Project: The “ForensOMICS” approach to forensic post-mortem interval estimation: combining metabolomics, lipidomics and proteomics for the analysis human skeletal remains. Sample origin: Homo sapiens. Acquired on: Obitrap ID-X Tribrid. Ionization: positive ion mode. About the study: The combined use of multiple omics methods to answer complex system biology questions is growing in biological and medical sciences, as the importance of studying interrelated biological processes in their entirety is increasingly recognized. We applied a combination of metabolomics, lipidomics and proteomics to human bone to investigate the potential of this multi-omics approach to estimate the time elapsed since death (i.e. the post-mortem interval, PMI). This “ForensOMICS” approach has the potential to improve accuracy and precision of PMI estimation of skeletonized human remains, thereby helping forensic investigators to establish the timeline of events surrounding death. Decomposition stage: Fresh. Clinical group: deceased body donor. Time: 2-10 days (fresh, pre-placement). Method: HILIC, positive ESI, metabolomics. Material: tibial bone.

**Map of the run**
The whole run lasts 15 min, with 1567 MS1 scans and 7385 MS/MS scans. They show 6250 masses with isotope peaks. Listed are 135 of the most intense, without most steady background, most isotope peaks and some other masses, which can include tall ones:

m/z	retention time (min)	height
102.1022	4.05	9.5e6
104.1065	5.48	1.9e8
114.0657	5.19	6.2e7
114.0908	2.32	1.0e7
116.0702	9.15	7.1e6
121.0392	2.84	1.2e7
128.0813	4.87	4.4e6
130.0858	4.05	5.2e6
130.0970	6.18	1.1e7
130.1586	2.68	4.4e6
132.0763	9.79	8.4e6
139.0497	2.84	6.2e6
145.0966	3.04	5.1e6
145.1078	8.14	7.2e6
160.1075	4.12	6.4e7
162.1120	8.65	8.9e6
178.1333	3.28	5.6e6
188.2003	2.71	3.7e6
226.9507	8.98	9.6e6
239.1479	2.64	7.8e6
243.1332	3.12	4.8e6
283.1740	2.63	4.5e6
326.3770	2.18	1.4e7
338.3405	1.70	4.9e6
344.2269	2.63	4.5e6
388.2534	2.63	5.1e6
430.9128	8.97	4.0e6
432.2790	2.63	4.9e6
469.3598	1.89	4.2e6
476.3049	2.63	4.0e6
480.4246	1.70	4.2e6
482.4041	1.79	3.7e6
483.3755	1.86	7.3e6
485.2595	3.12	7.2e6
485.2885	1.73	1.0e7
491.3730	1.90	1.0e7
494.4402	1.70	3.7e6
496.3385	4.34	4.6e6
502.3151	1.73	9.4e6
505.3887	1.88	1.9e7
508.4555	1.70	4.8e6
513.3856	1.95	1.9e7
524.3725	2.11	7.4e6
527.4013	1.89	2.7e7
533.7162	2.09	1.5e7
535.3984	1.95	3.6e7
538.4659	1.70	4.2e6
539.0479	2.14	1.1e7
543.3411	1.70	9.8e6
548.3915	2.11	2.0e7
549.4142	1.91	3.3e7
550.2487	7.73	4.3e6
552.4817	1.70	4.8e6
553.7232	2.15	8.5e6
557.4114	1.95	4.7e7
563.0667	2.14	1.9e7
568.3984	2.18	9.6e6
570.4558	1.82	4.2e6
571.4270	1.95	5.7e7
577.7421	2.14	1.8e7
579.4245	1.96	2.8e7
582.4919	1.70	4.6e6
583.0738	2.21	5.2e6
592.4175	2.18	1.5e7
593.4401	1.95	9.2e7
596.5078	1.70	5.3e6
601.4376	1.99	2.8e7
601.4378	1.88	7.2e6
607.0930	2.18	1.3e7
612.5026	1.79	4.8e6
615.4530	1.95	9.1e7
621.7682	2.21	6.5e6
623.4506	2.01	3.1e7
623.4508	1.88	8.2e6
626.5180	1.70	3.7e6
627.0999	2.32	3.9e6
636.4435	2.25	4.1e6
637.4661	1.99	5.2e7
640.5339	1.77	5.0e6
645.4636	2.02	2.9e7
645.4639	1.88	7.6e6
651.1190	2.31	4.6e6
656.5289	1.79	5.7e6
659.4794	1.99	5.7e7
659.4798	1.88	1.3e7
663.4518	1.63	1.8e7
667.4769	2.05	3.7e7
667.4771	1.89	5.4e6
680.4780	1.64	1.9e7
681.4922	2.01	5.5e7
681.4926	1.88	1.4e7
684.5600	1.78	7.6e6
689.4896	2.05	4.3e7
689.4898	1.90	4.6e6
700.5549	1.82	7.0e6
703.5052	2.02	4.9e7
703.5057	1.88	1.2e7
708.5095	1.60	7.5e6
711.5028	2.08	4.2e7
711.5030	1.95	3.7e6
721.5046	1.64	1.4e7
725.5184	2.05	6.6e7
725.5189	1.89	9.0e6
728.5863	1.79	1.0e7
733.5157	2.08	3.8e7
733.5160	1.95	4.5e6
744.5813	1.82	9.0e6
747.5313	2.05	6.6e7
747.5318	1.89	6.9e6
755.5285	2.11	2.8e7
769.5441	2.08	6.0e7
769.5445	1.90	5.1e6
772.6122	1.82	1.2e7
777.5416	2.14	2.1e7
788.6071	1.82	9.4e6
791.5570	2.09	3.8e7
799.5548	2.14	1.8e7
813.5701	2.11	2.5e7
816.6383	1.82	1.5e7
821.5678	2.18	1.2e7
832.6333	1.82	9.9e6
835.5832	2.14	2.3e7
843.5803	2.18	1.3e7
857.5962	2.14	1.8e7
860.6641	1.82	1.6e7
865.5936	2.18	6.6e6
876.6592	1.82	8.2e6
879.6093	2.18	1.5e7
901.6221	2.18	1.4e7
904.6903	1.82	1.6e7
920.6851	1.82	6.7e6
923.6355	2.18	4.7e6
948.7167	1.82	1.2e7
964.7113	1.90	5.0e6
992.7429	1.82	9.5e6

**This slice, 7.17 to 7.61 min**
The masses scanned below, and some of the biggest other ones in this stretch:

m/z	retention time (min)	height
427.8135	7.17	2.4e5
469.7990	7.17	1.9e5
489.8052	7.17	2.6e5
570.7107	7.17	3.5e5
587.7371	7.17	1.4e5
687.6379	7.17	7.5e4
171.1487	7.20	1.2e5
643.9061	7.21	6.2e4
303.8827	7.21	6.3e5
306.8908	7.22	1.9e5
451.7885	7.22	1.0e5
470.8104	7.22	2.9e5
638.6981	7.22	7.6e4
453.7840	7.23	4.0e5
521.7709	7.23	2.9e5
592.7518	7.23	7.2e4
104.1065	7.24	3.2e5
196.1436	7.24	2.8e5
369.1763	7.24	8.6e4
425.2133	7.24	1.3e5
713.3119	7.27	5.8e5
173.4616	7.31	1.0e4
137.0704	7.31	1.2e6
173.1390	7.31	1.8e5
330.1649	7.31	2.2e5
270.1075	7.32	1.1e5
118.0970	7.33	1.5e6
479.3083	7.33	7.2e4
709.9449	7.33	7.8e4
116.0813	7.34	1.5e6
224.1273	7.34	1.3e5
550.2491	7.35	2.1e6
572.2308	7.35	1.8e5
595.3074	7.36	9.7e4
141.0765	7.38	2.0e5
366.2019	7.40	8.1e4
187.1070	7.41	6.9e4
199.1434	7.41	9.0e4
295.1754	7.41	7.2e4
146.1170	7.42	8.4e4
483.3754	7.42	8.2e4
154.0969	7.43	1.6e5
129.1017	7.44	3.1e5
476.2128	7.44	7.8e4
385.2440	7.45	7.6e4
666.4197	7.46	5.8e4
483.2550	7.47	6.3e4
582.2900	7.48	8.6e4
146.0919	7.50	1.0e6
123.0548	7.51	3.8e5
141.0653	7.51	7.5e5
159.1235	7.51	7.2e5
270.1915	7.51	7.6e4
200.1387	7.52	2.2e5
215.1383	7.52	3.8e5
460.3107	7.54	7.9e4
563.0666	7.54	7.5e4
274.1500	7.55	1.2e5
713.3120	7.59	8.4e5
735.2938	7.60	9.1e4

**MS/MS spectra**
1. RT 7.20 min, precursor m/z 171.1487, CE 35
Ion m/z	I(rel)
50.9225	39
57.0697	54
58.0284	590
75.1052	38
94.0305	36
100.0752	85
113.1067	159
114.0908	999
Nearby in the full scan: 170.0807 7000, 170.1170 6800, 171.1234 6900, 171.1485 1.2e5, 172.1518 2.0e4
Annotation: Likely formula C9H18N2O ([M+H]+, ion C9H19N2O+). (p = 0.74).
Peak formulas, by exact mass:
57.0697 C4H9+ (C5H10N2O lost)
58.0284 C2H4NO+ (C7H15N lost)
100.0752 C5H10NO+ (C4H9N lost)
113.1067 C6H13N2+ (C3H6O lost)
114.0908 C6H12NO+ (C3H7N lost)

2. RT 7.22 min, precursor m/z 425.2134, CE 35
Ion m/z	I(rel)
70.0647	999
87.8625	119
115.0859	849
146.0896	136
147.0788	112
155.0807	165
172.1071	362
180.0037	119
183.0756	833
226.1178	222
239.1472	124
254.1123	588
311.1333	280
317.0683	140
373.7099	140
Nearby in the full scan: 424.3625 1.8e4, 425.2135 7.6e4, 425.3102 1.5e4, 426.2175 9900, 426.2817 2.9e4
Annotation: Likely formula C18H28N6O6 ([M+H]+, ion C18H29N6O6+). (p = 0.78).
Peak formulas, by exact mass:
70.0647 C4H8N+
115.0859 C5H11N2O+
147.0788 C10H11O+
155.0807 C7H11N2O2+
172.1071 C7H14N3O2+
183.0756 C8H11N2O3+
226.1178 C10H16N3O3+ (C8H13N3O3 lost)
239.1472 C10H23O6+ (C8H6N6 lost)
254.1123 C11H16N3O4+ (C7H13N3O2 lost)
311.1333 C13H19N4O5+ (C5H10N2O lost)

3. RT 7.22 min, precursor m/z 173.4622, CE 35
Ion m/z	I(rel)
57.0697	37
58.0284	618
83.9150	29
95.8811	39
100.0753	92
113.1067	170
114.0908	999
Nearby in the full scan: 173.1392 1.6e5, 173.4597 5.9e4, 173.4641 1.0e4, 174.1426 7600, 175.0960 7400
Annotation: Not annotated. The spectrum may be mixed.

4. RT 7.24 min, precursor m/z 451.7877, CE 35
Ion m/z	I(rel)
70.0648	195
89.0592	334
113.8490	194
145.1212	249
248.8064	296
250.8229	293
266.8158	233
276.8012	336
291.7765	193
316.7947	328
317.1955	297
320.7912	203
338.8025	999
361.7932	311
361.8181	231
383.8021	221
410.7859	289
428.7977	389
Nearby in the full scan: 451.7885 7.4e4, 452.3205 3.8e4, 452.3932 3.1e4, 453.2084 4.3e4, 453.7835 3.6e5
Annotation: Reads as inorganic or metal-containing ion. (p = 0.65)

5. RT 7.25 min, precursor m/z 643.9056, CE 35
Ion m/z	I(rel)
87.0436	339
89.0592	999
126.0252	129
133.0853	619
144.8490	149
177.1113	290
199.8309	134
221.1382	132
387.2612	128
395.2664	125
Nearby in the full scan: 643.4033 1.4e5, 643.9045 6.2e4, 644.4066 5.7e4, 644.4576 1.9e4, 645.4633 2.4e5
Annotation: No confident match or formula. The spectrum may be mixed.

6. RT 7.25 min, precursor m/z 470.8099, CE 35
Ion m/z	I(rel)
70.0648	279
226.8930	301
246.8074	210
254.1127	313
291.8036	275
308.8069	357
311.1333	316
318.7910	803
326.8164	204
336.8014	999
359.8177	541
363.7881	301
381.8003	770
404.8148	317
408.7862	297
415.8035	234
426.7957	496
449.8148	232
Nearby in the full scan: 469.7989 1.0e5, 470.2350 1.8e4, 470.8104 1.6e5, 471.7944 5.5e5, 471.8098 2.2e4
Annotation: Reads as inorganic or metal-containing ion. (p = 0.80)

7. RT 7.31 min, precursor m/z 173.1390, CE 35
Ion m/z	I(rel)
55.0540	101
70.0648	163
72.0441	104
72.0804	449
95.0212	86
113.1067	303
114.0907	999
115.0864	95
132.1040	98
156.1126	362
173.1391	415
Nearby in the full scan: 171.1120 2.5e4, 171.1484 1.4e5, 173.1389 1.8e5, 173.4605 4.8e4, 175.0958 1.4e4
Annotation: Likely Acetylagmatine, CC(=O)NCCCCNC(=N)N (C7H16N4O, [M+H]+). (p = 0.79). Likely class: Carboxylic acids and derivatives.
Structure candidates for C7H16N4O [M+H]+, most likely first:
0.79 Acetylagmatine, CC(=O)NCCCCNC(=N)N
0.21 not listed
Peak formulas, by exact mass:
55.0540 C4H7+ (C3H10N4O lost)
70.0648 C4H8N+ (C3H9N3O lost)
72.0441 C3H6NO+ (C4H11N3 lost)
72.0804 C4H10N+ (C3H7N3O lost)
113.1067 C6H13N2+ (CH4N2O lost)
114.0907 C6H12NO+ (*CCCCNC(C)=O)
115.0864 C5H11N2O+ (C2H6N2 lost)
156.1126 C7H14N3O+ (NH3 lost)
173.1391 C7H17N4O+ (precursor)

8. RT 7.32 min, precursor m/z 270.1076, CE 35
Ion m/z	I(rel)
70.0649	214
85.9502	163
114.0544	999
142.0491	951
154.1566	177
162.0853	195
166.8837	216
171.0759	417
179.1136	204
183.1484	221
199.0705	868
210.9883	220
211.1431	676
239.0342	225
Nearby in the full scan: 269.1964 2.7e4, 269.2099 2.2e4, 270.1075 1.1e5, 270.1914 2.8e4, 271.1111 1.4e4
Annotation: The ion is C11H16N3O5+. A better scan would help confirm this. (p = 0.95).
Peak formulas, by exact mass:
70.0649 C4H8N+
114.0544 C5H8NO2+ (C6H8N2O3 lost)
142.0491 C6H8NO3+ (C5H8N2O2 lost)
171.0759 C7H11N2O3+ (C4H5NO2 lost)
199.0705 C8H11N2O4+ (C3H5NO lost)

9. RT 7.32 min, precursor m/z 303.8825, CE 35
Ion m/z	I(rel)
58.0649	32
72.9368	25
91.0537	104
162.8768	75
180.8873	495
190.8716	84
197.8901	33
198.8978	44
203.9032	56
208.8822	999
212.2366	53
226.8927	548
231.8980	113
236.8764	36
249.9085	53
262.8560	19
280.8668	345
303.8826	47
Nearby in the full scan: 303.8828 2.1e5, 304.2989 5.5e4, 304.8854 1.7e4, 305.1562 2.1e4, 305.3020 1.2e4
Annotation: Reads as inorganic or metal-containing ion. (p = 0.80)

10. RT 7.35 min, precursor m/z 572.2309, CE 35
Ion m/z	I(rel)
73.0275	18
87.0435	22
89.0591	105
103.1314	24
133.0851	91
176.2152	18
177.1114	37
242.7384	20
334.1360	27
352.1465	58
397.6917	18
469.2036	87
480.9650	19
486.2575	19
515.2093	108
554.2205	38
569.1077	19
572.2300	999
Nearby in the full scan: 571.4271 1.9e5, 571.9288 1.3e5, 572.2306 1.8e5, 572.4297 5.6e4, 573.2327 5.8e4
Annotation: Likely formula C25H35N5O9 ([M+Na]+, ion C25H35N5NaO9+). (p = 0.88) Likely class: Polypeptides. The spectrum may be mixed.
Peak formulas, by exact mass:
73.0275 C3H5O2+
87.0435 C4H7O2+
89.0591 C4H9O2+
133.0851 C6H13O3+
177.1114 C8H17O4+
334.1360 C14H21N3NaO5+
352.1465 C14H23N3NaO6+
469.2036 C22H30N4NaO6+ (C3H5NO3 lost)
515.2093 C23H32N4NaO8+ (C2H3NO lost)
554.2205 C25H33N5NaO8+ (H2O lost)
572.2300 C25H35N5NaO9+ (precursor)

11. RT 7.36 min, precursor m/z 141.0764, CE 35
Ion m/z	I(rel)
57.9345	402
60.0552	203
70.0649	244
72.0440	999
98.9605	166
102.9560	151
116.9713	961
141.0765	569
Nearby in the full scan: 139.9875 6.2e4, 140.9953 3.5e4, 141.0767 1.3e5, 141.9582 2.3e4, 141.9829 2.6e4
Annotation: Ion formula probably C5H9N4O+.

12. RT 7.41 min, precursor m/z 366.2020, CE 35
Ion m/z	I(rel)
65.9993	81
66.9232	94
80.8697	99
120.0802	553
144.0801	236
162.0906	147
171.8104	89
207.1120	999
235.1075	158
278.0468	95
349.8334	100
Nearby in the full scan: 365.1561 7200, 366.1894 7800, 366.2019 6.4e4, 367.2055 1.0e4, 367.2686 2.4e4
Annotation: Tentatively Ser-Phe-Leu, CC(C)CC(NC(=O)C(Cc1ccccc1)NC(=O)C(N)CO)C(=O)O or a related isomer (C18H27N3O5, [M+H]+). (p = 0.50).
Structure candidates for C18H27N3O5 [M+H]+, most likely first:
0.06 Ser-Phe-Ile, CCC(C)C(NC(=O)C(Cc1ccccc1)NC(=O)C(N)CO)C(=O)O
0.06 Ser-Phe-Leu, CC(C)CC(NC(=O)C(Cc1ccccc1)NC(=O)C(N)CO)C(=O)O
0.88 not listed
Peak formulas, by exact mass:
120.0802 C8H10N+
144.0801 C10H10N+
162.0906 C10H12NO+
207.1120 C11H15N2O2+ (C7H13NO3 lost)
235.1075 C12H15N2O3+ (C6H13NO2 lost)

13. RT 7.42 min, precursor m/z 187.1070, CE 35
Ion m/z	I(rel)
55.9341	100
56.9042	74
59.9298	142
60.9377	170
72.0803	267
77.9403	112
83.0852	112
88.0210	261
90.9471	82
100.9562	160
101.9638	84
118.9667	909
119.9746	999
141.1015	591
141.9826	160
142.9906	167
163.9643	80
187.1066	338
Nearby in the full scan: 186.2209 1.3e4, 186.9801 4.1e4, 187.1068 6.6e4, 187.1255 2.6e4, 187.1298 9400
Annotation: Ion formula probably C8H15N2O3+. This spectrum alone may not be enough to confirm it. Some main peaks are unassigned, so the spectrum may be mixed. The spectrum may be mixed.

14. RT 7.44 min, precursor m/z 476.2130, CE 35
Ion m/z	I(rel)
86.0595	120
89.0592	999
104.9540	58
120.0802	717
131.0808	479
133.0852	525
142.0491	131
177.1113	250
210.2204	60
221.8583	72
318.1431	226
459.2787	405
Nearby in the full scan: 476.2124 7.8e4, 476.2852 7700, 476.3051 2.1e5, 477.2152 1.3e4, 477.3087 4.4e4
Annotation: Ion formula probably C22H30N5O7+. (p = 0.70) The spectrum may be mixed.
Peak formulas, by exact mass:
86.0595 C4H8NO+
89.0592 C4H9O2+
120.0802 C8H10N+
131.0808 C5H11N2O2+
133.0852 C6H13O3+
142.0491 C6H8NO3+
177.1113 C8H17O4+
318.1431 C16H20N3O4+ (C6H10N2O3 lost)

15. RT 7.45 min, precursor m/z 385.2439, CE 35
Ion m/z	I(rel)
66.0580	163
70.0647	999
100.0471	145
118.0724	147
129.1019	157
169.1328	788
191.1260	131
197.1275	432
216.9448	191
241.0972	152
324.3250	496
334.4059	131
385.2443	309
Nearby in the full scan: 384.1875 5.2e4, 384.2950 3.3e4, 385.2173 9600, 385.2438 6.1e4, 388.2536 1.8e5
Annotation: Ion formula probably C18H33N4O5+. (p = 0.66).
Peak formulas, by exact mass:
70.0647 C4H8N+
129.1019 C6H13N2O+
169.1328 C9H17N2O+
191.1260 C9H19O4+ (C9H14N4O lost)
197.1275 C10H17N2O2+ (C8H16N2O3 lost)
385.2443 C18H33N4O5+ (precursor)

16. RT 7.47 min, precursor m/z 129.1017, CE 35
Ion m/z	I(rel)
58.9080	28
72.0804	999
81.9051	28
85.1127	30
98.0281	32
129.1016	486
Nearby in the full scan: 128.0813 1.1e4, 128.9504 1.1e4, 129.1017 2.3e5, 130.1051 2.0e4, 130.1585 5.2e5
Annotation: Likely formula C6H12N2O ([M+H]+, ion C6H13N2O+). (p = 0.70).
Peak formulas, by exact mass:
72.0804 C4H10N+ (C2H3NO lost)
129.1016 C6H13N2O+ (precursor)

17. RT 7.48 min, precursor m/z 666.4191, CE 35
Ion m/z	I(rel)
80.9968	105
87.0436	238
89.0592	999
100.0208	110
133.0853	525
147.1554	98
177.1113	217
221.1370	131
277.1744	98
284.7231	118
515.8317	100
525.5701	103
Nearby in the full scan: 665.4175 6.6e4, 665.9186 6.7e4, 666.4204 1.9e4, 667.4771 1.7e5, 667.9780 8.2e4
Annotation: Tentative formulas, best first: C36H60NO10+ 0.58. Top candidate: [M+NH4]+ of C36H56O10. If C36H60NO10+: assigned product ions: 87.0436 C4H7O2+, 80.9968 C4HO2+. The spectrum may be mixed.

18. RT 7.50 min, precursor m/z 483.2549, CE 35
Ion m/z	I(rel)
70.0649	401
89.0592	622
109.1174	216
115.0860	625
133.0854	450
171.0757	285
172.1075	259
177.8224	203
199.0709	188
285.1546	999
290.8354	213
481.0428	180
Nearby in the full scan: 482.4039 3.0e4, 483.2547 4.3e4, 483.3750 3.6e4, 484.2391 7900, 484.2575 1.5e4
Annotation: Unknown.

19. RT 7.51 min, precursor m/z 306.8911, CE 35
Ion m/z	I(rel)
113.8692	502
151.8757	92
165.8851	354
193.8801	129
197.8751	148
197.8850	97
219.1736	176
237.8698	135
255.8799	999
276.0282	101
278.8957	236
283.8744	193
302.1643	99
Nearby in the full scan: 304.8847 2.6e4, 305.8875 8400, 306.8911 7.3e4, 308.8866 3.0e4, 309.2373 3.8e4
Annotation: Reads as inorganic or metal-containing ion. (p = 0.80)

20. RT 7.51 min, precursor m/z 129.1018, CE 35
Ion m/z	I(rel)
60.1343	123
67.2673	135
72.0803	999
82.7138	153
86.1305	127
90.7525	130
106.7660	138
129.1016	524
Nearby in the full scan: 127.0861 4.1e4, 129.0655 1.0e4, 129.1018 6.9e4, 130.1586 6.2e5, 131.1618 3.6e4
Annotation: Likely formula C6H12N2O ([M+H]+, ion C6H13N2O+). (p = 0.92). Likely class: Carboxylic acids and derivatives. A better scan would help confirm this.
Structure candidates for C6H12N2O [M+H]+, most likely first:
0.29 2-amino-1-pyrrolidin-1-ylethanone, NCC(=O)N1CCCC1
0.71 not listed
Peak formulas, by exact mass:
72.0803 C4H10N+ (C2H3NO lost)
129.1016 C6H13N2O+ (precursor)

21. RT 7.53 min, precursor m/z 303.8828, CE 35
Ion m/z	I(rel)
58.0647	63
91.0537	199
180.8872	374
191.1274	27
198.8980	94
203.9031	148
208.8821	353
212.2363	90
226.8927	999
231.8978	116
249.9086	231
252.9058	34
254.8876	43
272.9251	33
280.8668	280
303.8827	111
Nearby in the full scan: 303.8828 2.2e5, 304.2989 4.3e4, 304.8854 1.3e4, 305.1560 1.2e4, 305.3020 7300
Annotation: Reads as inorganic or metal-containing ion. (p = 0.80)

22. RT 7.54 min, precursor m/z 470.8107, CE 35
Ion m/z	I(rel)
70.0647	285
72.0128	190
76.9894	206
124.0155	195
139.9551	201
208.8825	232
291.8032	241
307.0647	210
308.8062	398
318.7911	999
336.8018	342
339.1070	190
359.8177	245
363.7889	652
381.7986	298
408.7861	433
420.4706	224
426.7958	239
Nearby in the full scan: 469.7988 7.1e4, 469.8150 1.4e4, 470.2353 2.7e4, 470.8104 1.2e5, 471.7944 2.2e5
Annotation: Reads as inorganic or metal-containing ion. (p = 0.80)

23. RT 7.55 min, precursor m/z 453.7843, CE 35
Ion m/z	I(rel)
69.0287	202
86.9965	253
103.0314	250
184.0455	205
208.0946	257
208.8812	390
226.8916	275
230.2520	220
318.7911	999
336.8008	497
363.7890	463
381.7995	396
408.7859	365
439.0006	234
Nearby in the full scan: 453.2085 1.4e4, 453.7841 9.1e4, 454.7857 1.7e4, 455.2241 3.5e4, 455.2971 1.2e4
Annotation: Reads as inorganic or metal-containing ion. A better scan would help confirm this. (p = 0.78)

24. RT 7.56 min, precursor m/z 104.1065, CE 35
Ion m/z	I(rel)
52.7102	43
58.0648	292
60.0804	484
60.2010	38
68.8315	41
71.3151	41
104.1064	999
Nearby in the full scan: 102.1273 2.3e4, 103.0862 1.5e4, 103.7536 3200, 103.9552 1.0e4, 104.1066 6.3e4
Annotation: Tentatively Choline, C[N+](C)(C)CCO (C5H14NO, [M]+). (p = 0.58). Likely class: Organonitrogen compounds.
Structure candidates for C5H14NO [M]+, most likely first:
0.58 Choline, C[N+](C)(C)CCO
0.42 not listed
Peak formulas, by exact mass:
58.0648 C3H8N+ (C2H6O lost)
60.0804 C3H10N+ (C2H4O lost)
104.1064 C5H14NO+ (precursor)

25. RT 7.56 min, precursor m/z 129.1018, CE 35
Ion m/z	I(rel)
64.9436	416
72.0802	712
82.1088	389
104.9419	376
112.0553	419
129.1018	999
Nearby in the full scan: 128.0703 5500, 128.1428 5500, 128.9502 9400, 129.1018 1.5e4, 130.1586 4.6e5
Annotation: Likely formula C6H12N2O ([M+H]+, ion C6H13N2O+).

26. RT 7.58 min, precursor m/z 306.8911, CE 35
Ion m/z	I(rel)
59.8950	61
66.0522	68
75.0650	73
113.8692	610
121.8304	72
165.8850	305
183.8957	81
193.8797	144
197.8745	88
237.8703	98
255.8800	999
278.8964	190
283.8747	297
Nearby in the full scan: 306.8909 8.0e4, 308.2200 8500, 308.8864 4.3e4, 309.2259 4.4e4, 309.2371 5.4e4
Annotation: Reads as inorganic or metal-containing ion. (p = 0.80)

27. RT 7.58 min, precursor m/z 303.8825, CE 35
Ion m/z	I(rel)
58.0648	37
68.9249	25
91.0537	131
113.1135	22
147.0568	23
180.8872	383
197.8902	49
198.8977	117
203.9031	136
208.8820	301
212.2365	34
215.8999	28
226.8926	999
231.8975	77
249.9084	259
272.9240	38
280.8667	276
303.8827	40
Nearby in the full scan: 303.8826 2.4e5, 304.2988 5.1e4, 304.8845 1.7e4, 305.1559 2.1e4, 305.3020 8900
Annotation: Reads as inorganic or metal-containing ion. (p = 0.80)

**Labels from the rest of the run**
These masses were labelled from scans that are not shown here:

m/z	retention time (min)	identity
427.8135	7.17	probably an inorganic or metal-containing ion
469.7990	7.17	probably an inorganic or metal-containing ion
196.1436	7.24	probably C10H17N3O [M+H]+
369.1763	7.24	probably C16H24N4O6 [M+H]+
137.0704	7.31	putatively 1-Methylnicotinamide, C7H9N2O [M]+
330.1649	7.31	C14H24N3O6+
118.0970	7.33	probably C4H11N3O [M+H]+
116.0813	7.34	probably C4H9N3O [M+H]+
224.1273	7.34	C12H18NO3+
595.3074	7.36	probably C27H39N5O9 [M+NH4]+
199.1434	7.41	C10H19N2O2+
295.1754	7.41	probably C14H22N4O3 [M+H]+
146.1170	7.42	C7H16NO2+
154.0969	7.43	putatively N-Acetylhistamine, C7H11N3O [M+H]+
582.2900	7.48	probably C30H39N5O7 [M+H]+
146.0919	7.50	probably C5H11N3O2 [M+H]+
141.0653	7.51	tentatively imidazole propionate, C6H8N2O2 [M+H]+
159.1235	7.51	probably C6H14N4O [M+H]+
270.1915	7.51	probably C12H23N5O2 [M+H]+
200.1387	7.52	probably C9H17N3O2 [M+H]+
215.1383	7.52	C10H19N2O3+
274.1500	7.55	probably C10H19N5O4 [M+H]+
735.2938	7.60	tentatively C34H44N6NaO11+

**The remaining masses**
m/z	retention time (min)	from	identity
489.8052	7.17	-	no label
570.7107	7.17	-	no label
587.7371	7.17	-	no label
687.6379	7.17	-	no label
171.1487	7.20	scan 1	probably C9H18N2O [M+H]+
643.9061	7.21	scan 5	no label
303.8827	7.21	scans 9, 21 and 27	probably an inorganic or metal-containing ion
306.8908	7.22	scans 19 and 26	probably an inorganic or metal-containing ion
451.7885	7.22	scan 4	probably an inorganic or metal-containing ion
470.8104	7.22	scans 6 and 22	probably an inorganic or metal-containing ion
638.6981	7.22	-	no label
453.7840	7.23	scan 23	probably an inorganic or metal-containing ion
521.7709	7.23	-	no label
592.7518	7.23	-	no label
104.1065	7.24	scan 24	tentatively Choline, C5H14NO [M]+
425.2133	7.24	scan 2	probably C18H28N6O6 [M+H]+
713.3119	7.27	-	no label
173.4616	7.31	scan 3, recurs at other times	no label (perhaps background, or a peak's tail)
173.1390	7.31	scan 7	likely Acetylagmatine, C7H16N4O [M+H]+
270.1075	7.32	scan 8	probably C11H16N3O5+
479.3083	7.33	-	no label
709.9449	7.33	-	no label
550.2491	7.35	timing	probably [M+H]+ of the molecule that gives 572.2308 (C25H35N5O9)
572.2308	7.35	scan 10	probably C25H35N5O9 [M+Na]+ (the spectrum may be mixed)
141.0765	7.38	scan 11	tentatively C5H9N4O+
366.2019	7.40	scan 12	tentatively Ser-Phe-Leu or an isomer, C18H27N3O5 [M+H]+
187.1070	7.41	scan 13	tentatively C8H15N2O3+ (the spectrum may be mixed)
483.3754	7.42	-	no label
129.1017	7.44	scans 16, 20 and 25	probably C6H12N2O [M+H]+
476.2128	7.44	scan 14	tentatively C22H30N5O7+ (the spectrum may be mixed)
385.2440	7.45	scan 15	tentatively C18H33N4O5+
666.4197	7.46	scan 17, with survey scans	probably an isotope peak of 666.0853
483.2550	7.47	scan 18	no label
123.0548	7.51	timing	probably [M+H-H2O]+ of the molecule that gives 141.0653 (tentatively imidazole propionate)
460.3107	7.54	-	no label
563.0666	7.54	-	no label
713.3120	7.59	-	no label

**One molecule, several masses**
- At 7.35 min, 2 masses probably come from one molecule, C25H35N5O9: 572.2308 [M+Na]+ and 550.2491 [M+H]+.
- At 7.51 min, 2 masses probably come from one molecule, tentatively imidazole propionate (C6H8N2O2): 141.0653 [M+H]+ and 123.0548 [M+H-H2O]+.